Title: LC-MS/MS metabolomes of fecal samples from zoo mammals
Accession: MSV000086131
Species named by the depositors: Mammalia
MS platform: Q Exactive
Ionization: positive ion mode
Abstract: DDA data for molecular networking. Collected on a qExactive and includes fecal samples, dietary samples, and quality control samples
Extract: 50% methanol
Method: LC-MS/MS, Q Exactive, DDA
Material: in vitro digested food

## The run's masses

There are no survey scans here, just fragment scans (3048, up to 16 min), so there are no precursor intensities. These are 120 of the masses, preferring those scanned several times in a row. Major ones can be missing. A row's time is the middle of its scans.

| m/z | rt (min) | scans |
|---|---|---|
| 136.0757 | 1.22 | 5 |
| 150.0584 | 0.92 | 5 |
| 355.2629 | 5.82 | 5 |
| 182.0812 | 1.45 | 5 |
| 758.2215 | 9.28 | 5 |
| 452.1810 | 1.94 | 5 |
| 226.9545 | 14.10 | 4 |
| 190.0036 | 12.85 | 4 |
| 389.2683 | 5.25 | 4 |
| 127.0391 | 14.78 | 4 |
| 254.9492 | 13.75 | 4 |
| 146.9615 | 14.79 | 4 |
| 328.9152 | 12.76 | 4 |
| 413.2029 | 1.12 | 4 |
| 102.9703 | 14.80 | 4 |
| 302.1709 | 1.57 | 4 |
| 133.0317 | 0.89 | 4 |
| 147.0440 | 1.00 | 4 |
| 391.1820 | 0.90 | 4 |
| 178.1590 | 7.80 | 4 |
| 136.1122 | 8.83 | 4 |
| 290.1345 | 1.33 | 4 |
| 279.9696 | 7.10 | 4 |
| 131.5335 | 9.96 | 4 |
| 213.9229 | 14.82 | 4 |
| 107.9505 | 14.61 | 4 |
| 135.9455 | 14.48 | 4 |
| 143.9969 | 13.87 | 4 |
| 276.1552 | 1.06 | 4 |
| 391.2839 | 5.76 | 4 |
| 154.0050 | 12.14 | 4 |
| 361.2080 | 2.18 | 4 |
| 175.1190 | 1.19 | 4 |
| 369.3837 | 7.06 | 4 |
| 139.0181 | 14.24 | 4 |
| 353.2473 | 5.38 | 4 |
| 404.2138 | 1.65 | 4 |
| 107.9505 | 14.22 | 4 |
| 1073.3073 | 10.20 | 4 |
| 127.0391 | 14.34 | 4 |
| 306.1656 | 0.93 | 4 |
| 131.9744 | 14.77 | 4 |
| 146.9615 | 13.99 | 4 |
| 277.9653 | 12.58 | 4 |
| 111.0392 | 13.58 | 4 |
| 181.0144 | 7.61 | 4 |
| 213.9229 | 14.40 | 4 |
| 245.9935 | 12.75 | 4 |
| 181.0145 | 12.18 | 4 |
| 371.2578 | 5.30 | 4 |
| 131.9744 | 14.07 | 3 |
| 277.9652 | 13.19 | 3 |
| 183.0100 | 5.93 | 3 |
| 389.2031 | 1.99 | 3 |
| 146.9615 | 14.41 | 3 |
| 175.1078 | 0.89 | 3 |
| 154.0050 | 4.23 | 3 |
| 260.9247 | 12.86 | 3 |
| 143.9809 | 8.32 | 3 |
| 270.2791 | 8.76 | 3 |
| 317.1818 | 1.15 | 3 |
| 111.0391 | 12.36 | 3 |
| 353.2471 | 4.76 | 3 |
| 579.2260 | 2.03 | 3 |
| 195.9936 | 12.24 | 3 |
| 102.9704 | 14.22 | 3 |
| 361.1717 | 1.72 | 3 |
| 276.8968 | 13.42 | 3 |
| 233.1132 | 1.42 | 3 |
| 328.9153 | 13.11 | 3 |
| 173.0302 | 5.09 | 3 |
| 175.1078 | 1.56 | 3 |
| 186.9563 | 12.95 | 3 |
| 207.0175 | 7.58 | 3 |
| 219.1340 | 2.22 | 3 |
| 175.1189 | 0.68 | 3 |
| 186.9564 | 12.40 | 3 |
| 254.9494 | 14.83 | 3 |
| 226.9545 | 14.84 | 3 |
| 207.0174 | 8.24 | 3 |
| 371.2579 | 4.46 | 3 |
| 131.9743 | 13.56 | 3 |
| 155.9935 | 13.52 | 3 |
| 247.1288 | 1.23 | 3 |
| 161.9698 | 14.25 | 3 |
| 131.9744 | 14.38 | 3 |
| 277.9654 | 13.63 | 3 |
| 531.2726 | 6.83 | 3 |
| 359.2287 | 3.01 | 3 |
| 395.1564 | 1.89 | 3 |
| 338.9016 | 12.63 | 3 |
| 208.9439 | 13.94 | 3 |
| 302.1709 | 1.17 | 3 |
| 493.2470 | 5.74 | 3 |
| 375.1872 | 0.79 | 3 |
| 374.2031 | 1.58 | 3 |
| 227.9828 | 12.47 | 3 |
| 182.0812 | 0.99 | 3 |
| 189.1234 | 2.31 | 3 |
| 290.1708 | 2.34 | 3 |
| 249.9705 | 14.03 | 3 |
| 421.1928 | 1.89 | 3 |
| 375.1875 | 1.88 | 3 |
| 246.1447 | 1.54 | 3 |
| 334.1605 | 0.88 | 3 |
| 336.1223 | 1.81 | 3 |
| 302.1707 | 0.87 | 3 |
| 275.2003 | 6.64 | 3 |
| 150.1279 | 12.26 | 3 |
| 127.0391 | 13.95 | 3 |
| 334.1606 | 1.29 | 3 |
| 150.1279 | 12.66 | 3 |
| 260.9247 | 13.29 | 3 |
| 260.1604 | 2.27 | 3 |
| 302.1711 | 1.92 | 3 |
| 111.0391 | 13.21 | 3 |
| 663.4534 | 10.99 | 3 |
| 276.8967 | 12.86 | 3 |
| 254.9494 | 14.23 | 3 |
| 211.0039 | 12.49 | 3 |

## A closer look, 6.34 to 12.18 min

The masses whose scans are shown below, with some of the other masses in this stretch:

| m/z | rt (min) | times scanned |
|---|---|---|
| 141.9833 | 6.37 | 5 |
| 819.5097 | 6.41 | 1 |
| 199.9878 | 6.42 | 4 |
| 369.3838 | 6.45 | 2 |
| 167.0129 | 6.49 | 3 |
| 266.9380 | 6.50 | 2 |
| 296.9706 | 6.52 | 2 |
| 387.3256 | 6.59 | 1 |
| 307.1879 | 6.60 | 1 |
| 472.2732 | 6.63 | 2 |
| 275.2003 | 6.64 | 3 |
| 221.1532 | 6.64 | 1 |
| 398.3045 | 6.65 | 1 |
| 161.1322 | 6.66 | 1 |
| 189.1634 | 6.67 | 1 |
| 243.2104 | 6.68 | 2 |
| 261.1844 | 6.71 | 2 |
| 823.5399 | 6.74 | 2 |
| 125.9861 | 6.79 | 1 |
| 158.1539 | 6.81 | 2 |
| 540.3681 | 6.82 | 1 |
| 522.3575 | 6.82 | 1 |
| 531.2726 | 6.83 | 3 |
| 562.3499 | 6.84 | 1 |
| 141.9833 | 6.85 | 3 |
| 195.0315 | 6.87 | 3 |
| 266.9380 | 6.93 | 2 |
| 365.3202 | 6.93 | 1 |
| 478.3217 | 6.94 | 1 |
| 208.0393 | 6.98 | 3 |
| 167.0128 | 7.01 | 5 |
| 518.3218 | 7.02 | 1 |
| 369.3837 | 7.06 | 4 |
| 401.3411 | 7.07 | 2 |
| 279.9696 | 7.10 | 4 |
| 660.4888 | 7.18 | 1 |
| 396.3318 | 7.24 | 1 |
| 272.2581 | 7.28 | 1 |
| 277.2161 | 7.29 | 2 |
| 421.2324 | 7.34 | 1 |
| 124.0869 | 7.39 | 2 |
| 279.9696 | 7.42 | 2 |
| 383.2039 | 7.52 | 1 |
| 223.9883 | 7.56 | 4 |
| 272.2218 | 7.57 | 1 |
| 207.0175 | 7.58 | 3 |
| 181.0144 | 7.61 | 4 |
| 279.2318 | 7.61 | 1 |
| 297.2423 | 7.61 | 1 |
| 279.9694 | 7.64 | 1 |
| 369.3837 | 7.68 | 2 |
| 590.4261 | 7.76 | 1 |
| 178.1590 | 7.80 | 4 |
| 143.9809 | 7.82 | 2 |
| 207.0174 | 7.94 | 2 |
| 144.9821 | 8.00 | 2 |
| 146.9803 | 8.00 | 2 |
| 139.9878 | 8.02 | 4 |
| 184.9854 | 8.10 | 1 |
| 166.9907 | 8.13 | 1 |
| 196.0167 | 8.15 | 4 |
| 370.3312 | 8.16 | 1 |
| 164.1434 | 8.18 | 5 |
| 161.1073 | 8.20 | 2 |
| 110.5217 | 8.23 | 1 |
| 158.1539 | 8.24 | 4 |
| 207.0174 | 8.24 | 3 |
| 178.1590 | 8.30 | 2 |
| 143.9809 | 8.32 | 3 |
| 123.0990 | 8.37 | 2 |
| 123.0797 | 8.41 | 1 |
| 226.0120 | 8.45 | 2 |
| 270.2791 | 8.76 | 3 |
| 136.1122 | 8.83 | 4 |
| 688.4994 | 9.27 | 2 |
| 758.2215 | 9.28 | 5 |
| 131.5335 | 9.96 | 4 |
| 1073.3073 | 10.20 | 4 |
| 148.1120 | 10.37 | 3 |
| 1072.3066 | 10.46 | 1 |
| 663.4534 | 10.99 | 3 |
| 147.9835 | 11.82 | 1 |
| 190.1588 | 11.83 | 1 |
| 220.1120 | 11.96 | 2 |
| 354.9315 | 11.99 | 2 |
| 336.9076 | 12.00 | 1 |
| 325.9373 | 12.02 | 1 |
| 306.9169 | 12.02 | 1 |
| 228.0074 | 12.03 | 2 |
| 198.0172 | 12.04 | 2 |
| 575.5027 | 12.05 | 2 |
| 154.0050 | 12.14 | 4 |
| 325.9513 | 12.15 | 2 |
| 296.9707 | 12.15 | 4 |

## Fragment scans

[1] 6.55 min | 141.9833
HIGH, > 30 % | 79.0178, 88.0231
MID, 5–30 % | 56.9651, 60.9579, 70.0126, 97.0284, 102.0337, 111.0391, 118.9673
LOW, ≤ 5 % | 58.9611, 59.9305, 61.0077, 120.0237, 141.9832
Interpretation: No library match. Formula: undetermined.

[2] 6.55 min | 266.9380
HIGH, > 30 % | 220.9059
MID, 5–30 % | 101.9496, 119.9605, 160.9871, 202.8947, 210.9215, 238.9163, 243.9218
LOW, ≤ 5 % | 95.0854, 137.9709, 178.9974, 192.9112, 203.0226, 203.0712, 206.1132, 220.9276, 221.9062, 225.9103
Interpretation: Reads as inorganic or metal-containing ion.

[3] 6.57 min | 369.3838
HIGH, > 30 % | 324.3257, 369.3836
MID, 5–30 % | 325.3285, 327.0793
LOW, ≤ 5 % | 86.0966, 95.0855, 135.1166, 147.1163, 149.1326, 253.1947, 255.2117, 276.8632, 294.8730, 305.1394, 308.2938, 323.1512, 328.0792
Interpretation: Ion C23H49N2O+, likely [M+H]+ of C23H48N2O; structure open. A better scan would help confirm this.
Peaks: 324.3257 C21H42NO+ loss of C2H7N; 369.3836 C23H49N2O+ (precursor)
Chance of each structure for C23H48N2O [M+H]+: 37% Stearamidopropyl dimethylamine, CCCCCCCCCCCCCCCCCC(=O)NCCCN(C)C; 20% N-[3-(dimethylamino)propyl]-16-methylheptadecanamide, CC(C)CCCCCCCCCCCCCCC(=O)NCCCN(C)C; 3% N-[1-(dimethylamino)propan-2-yl]octadecanamide, CCCCCCCCCCCCCCCCCC(=O)NC(C)CN(C)C; 40% none of these

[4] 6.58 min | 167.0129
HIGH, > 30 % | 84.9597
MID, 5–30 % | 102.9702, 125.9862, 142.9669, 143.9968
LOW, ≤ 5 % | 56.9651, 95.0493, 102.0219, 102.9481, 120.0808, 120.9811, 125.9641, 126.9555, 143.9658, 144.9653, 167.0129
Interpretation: Reads as inorganic or metal-containing ion.

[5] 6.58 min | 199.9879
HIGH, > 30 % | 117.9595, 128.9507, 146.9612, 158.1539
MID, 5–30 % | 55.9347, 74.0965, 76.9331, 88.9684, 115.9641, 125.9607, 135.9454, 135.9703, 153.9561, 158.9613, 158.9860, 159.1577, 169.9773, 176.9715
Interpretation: Reads as inorganic or metal-containing ion.

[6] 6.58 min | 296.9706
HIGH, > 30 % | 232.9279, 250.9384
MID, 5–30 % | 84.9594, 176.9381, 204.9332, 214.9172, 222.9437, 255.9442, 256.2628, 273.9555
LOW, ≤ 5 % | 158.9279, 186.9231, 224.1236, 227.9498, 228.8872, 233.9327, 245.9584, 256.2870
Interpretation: Reads as inorganic or metal-containing ion.

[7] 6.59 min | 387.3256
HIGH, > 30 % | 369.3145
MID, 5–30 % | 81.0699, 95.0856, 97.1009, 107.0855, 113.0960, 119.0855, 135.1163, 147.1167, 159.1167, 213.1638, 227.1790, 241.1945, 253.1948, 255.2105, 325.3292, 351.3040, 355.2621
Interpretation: Ion formula C26H43O2+; adduct and structure open.
Peaks: 81.0699 C6H9+; 95.0856 C7H11+; 97.1009 C7H13+; 107.0855 C8H11+; 113.0960 C7H13O+; 119.0855 C9H11+; 135.1163 C10H15+; 147.1167 C11H15+; 159.1167 C12H15+; 213.1638 C16H21+; 227.1790 C17H23+; 241.1945 C18H25+; 255.2105 C19H27+; 351.3040 C26H39+ loss of 2 H2O; 369.3145 C26H41O+ loss of H2O

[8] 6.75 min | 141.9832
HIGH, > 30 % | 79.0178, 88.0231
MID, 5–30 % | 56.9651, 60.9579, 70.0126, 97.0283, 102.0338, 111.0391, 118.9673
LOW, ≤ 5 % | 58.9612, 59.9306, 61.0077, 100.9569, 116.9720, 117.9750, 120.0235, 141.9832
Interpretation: Reads as inorganic or metal-containing ion. A better scan would help confirm this.

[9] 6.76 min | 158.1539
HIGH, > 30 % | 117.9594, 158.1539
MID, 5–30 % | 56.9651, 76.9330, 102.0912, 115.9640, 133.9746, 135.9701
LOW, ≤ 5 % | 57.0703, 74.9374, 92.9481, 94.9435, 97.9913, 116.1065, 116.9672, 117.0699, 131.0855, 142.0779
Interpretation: Tentative composition C9H20NO+. This spectrum alone may not be enough to confirm it.

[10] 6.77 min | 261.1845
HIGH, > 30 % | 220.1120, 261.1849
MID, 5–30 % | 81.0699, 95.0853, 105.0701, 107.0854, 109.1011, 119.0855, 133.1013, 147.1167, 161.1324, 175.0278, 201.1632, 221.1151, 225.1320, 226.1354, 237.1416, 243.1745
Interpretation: Ion formula C17H25O2+; adduct and structure open. Some main peaks are unassigned, so the spectrum may be mixed.

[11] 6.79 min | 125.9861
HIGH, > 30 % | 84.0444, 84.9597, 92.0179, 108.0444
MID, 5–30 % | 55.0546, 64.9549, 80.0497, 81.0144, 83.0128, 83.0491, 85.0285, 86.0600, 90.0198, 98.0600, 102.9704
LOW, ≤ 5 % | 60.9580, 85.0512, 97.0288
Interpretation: Reads as inorganic or metal-containing ion. A better scan would help confirm this.

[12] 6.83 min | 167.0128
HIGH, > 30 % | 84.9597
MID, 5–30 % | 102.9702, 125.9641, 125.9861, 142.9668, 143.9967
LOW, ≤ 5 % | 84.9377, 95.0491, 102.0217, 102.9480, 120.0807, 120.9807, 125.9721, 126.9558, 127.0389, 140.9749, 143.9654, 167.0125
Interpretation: Reads as inorganic or metal-containing ion.

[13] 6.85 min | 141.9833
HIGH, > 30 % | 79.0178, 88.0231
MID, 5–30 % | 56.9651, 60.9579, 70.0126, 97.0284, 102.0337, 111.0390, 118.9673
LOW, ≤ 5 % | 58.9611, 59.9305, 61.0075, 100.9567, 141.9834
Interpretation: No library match. Formula: undetermined.

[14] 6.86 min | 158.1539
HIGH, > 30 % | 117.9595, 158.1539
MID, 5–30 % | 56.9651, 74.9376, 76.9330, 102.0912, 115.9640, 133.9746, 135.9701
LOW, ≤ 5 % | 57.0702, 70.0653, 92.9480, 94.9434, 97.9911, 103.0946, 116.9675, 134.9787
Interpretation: Tentative composition C9H20NO+. This spectrum alone may not be enough to confirm it.

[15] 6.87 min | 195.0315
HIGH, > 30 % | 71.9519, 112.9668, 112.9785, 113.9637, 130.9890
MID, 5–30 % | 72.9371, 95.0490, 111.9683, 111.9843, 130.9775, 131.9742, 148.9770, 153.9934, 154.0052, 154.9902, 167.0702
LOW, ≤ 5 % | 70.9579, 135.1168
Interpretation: Reads as inorganic or metal-containing ion.

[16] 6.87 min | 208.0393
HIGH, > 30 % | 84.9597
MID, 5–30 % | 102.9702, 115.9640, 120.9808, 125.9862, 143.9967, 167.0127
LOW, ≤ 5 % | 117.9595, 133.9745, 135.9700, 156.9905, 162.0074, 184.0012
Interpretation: Reads as calcium adduct ion (CaC7H10N3O2+).

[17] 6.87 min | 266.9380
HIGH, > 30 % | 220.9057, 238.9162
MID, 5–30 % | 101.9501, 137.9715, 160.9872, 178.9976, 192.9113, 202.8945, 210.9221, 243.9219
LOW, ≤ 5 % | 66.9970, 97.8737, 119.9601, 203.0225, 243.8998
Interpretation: Reads as inorganic or metal-containing ion.

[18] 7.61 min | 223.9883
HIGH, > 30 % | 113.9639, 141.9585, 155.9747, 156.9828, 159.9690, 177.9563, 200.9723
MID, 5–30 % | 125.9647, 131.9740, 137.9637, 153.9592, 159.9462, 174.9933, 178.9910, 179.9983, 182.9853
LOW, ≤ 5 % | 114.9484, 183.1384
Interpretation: Reads as inorganic or metal-containing ion.

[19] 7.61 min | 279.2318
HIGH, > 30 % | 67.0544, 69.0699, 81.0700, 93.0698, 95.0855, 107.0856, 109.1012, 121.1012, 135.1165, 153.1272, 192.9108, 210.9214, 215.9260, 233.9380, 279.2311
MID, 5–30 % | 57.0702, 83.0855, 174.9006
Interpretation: Ion formula C18H31O2+; adduct and structure open.
Peaks: 57.0702 C4H9+; 67.0544 C5H7+; 69.0699 C5H9+; 81.0700 C6H9+; 83.0855 C6H11+; 93.0698 C7H9+; 95.0855 C7H11+; 107.0856 C8H11+; 109.1012 C8H13+; 121.1012 C9H13+; 135.1165 C10H15+; 153.1272 C10H17O+; 279.2311 C18H31O2+ (precursor)

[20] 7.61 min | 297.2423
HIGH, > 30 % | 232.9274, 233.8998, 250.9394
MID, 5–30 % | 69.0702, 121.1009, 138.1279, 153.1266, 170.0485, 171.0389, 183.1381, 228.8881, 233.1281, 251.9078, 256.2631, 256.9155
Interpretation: Ion formula C18H33O3+; adduct and structure open. A better scan would help confirm this. Some main peaks are unassigned, so the spectrum may be mixed.

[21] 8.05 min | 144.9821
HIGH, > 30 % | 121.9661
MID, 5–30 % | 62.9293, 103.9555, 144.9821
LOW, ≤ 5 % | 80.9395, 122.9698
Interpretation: Reads as inorganic or metal-containing ion.

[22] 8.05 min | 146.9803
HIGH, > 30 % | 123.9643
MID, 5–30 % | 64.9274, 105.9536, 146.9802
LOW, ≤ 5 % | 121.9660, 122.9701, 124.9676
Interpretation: Reads as magnesium adduct ion (MgC2H4N2O2Cl+).

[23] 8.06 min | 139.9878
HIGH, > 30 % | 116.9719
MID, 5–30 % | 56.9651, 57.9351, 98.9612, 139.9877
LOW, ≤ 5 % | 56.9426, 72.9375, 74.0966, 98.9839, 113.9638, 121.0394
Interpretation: Reads as inorganic or metal-containing ion.

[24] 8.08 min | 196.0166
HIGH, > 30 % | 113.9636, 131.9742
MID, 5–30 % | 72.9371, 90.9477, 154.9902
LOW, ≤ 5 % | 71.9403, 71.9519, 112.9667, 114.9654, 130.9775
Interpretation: Reads as inorganic or metal-containing ion.

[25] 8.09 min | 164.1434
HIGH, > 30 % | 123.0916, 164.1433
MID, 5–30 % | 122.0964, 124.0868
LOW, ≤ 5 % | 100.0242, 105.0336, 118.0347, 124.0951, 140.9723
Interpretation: Ion C11H18N+, likely [M+H]+ of C11H17N; structure open.

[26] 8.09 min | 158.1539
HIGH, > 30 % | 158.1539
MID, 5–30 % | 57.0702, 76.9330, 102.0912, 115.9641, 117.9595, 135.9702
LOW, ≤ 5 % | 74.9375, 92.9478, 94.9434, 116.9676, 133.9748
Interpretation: Tentative composition C9H20NO+.

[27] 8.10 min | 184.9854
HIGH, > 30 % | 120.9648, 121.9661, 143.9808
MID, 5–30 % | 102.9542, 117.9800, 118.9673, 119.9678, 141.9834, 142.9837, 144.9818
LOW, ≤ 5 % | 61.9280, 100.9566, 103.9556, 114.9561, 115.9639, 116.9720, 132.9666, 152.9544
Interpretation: Reads as inorganic or metal-containing ion.

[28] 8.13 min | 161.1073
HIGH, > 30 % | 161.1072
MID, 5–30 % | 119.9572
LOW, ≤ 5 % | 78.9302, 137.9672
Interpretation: Ion formula C10H13N2+; adduct and structure open. A better scan would help confirm this.

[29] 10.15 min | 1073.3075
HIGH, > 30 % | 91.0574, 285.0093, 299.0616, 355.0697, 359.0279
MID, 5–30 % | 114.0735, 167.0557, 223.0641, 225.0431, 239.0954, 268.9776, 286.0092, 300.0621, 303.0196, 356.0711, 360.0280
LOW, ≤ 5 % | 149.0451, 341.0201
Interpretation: Reads as siloxane background ion.

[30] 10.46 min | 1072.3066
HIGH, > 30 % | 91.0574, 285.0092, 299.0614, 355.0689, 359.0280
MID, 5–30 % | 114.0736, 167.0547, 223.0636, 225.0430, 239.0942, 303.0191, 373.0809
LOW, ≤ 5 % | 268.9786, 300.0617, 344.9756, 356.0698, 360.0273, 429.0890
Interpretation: Reads as siloxane background ion.

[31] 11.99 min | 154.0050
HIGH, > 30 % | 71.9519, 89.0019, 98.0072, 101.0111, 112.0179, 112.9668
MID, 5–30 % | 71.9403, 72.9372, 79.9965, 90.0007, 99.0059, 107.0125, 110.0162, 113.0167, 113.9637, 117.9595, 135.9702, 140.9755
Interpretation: Reads as inorganic or metal-containing ion. A better scan would help confirm this.

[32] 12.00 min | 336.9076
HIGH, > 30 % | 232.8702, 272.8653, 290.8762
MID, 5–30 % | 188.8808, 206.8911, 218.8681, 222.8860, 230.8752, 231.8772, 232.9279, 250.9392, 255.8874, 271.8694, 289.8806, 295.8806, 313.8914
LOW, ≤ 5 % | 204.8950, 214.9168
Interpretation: Reads as inorganic or metal-containing ion.

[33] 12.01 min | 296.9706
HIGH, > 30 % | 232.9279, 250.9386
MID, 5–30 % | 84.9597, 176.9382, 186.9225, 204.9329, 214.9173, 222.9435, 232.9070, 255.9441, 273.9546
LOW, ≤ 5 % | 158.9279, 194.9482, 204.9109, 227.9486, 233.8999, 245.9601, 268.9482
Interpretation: Reads as inorganic or metal-containing ion.

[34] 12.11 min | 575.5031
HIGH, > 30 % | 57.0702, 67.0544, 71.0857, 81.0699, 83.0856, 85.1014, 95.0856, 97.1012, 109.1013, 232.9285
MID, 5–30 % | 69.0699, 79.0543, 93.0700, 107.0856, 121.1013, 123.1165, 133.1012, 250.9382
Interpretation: Ion C37H67O4+, likely [M+H-H2O]+ of C37H68O5; structure open.
Peaks: 57.0702 C4H9+; 67.0544 C5H7+; 69.0699 C5H9+; 71.0857 C5H11+; 79.0543 C6H7+; 81.0699 C6H9+; 83.0856 C6H11+; 85.1014 C6H13+; 93.0700 C7H9+; 95.0856 C7H11+; 97.1012 C7H13+; 107.0856 C8H11+; 109.1013 C8H13+; 121.1013 C9H13+; 123.1165 C9H15+; 133.1012 C10H13+

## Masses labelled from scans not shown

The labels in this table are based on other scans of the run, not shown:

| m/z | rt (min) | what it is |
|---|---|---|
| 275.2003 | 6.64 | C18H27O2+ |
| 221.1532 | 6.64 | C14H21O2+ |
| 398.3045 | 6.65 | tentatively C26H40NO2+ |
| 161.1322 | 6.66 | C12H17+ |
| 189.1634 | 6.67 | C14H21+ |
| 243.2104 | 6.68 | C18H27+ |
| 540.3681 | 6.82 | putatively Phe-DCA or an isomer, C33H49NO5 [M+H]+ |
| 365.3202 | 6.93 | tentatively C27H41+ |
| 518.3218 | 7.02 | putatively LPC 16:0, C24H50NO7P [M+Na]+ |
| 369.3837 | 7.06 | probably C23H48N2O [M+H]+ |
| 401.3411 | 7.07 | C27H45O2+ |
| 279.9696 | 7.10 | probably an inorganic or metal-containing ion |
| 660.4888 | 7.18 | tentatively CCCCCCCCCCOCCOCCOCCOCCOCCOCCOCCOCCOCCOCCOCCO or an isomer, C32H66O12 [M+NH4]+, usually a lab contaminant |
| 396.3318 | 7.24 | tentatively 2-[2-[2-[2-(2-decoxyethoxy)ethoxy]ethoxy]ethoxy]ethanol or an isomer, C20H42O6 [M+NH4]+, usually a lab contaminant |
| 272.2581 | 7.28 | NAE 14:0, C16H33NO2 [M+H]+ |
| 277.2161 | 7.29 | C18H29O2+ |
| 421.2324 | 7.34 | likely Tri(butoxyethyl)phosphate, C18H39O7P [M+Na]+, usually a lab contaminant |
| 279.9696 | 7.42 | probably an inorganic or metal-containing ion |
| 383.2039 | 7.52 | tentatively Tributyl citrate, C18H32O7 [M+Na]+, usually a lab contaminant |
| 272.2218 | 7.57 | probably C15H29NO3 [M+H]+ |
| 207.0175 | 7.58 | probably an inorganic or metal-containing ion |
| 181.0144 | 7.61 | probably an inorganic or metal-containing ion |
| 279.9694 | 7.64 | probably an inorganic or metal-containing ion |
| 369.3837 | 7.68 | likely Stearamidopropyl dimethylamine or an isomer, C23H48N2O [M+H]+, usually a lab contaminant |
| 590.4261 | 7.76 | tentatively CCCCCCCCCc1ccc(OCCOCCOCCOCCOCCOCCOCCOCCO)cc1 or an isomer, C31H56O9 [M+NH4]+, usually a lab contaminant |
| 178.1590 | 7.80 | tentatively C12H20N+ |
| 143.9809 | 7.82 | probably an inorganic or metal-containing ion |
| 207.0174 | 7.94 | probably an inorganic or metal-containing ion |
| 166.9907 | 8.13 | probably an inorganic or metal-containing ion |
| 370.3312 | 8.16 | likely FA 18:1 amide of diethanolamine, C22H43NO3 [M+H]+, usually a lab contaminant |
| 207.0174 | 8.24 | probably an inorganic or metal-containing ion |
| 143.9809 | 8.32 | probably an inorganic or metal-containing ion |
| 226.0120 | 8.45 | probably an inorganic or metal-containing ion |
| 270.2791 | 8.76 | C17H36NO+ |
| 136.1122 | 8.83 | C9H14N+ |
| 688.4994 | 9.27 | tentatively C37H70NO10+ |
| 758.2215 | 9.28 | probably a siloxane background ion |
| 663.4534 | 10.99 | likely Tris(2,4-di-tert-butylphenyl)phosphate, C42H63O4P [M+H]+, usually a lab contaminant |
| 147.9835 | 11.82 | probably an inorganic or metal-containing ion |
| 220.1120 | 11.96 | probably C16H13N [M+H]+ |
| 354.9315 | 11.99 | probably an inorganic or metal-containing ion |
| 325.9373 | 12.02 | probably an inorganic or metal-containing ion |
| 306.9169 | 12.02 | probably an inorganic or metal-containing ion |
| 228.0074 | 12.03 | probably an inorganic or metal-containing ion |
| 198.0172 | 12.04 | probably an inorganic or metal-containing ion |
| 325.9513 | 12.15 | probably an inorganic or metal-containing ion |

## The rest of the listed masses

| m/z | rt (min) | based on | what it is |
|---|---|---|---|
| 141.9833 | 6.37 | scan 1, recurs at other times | unknown (perhaps background, or a peak's tail) |
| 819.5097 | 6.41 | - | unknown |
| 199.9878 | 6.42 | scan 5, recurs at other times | probably an inorganic or metal-containing ion (perhaps background, or a peak's tail) |
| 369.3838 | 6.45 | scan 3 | probably C23H48N2O [M+H]+ |
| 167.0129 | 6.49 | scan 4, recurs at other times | probably an inorganic or metal-containing ion (perhaps background, or a peak's tail) |
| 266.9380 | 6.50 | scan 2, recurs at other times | probably an inorganic or metal-containing ion (perhaps background, or a peak's tail) |
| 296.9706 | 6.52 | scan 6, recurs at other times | probably an inorganic or metal-containing ion (perhaps background, or a peak's tail) |
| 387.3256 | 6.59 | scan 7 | C26H43O2+ |
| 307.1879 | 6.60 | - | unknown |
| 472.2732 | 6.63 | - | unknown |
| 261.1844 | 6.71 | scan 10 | probably C17H25O2+ (the spectrum may be mixed) |
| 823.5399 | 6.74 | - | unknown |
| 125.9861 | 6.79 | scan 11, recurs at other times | probably an inorganic or metal-containing ion (perhaps background, or a peak's tail) |
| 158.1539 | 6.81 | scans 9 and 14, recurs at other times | tentatively C9H20NO+ (perhaps background, or a peak's tail) |
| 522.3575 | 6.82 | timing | probably [M+H-H2O]+ of the molecule that gives 540.3681 (putatively Phe-DCA or an isomer) |
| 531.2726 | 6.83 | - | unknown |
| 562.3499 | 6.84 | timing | probably [M+Na]+ of the molecule that gives 540.3681 (putatively Phe-DCA or an isomer) |
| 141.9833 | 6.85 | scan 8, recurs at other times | probably an inorganic or metal-containing ion (perhaps background, or a peak's tail) |
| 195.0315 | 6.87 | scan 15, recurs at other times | probably an inorganic or metal-containing ion (perhaps background, or a peak's tail) |
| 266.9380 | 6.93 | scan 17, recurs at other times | probably an inorganic or metal-containing ion (perhaps background, or a peak's tail) |
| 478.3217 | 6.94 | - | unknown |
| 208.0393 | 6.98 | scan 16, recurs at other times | probably a calcium adduct ion (perhaps background, or a peak's tail) |
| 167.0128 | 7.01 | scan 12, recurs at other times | probably an inorganic or metal-containing ion (perhaps background, or a peak's tail) |
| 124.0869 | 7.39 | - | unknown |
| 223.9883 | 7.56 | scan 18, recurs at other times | probably an inorganic or metal-containing ion (perhaps background, or a peak's tail) |
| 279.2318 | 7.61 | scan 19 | C18H31O2+ |
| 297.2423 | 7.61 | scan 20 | probably C18H33O3+ (the spectrum may be mixed) |
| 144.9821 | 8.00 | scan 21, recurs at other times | probably an inorganic or metal-containing ion (perhaps background, or a peak's tail) |
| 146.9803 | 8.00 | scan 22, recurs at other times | probably a magnesium adduct ion (perhaps background, or a peak's tail) |
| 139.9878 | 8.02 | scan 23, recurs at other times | probably an inorganic or metal-containing ion (perhaps background, or a peak's tail) |
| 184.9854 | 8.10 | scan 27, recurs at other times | probably an inorganic or metal-containing ion (perhaps background, or a peak's tail) |
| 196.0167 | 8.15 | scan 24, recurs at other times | probably an inorganic or metal-containing ion (perhaps background, or a peak's tail) |
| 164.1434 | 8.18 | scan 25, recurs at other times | probably C11H17N [M+H]+ (perhaps background, or a peak's tail) |
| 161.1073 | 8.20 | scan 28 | probably C10H13N2+ |
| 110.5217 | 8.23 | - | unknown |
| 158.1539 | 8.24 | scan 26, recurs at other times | tentatively C9H20NO+ (perhaps background, or a peak's tail) |
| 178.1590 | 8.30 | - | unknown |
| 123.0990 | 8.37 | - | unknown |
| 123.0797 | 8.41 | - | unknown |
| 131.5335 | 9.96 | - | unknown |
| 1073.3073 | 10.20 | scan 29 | probably a siloxane background ion |
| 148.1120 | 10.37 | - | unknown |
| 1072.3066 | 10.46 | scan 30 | probably a siloxane background ion |
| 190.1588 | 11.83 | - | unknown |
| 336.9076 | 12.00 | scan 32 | probably an inorganic or metal-containing ion |
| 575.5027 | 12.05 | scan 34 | probably C37H68O5 [M+H-H2O]+ |
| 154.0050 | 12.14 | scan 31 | probably an inorganic or metal-containing ion |
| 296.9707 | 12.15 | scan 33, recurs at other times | probably an inorganic or metal-containing ion (perhaps background, or a peak's tail) |

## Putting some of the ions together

- At 6.82 min, 3 masses probably come from one molecule, putatively Phe-DCA or an isomer (C33H49NO5): 540.3681 [M+H]+, 562.3499 [M+Na]+ and 522.3575 [M+H-H2O]+.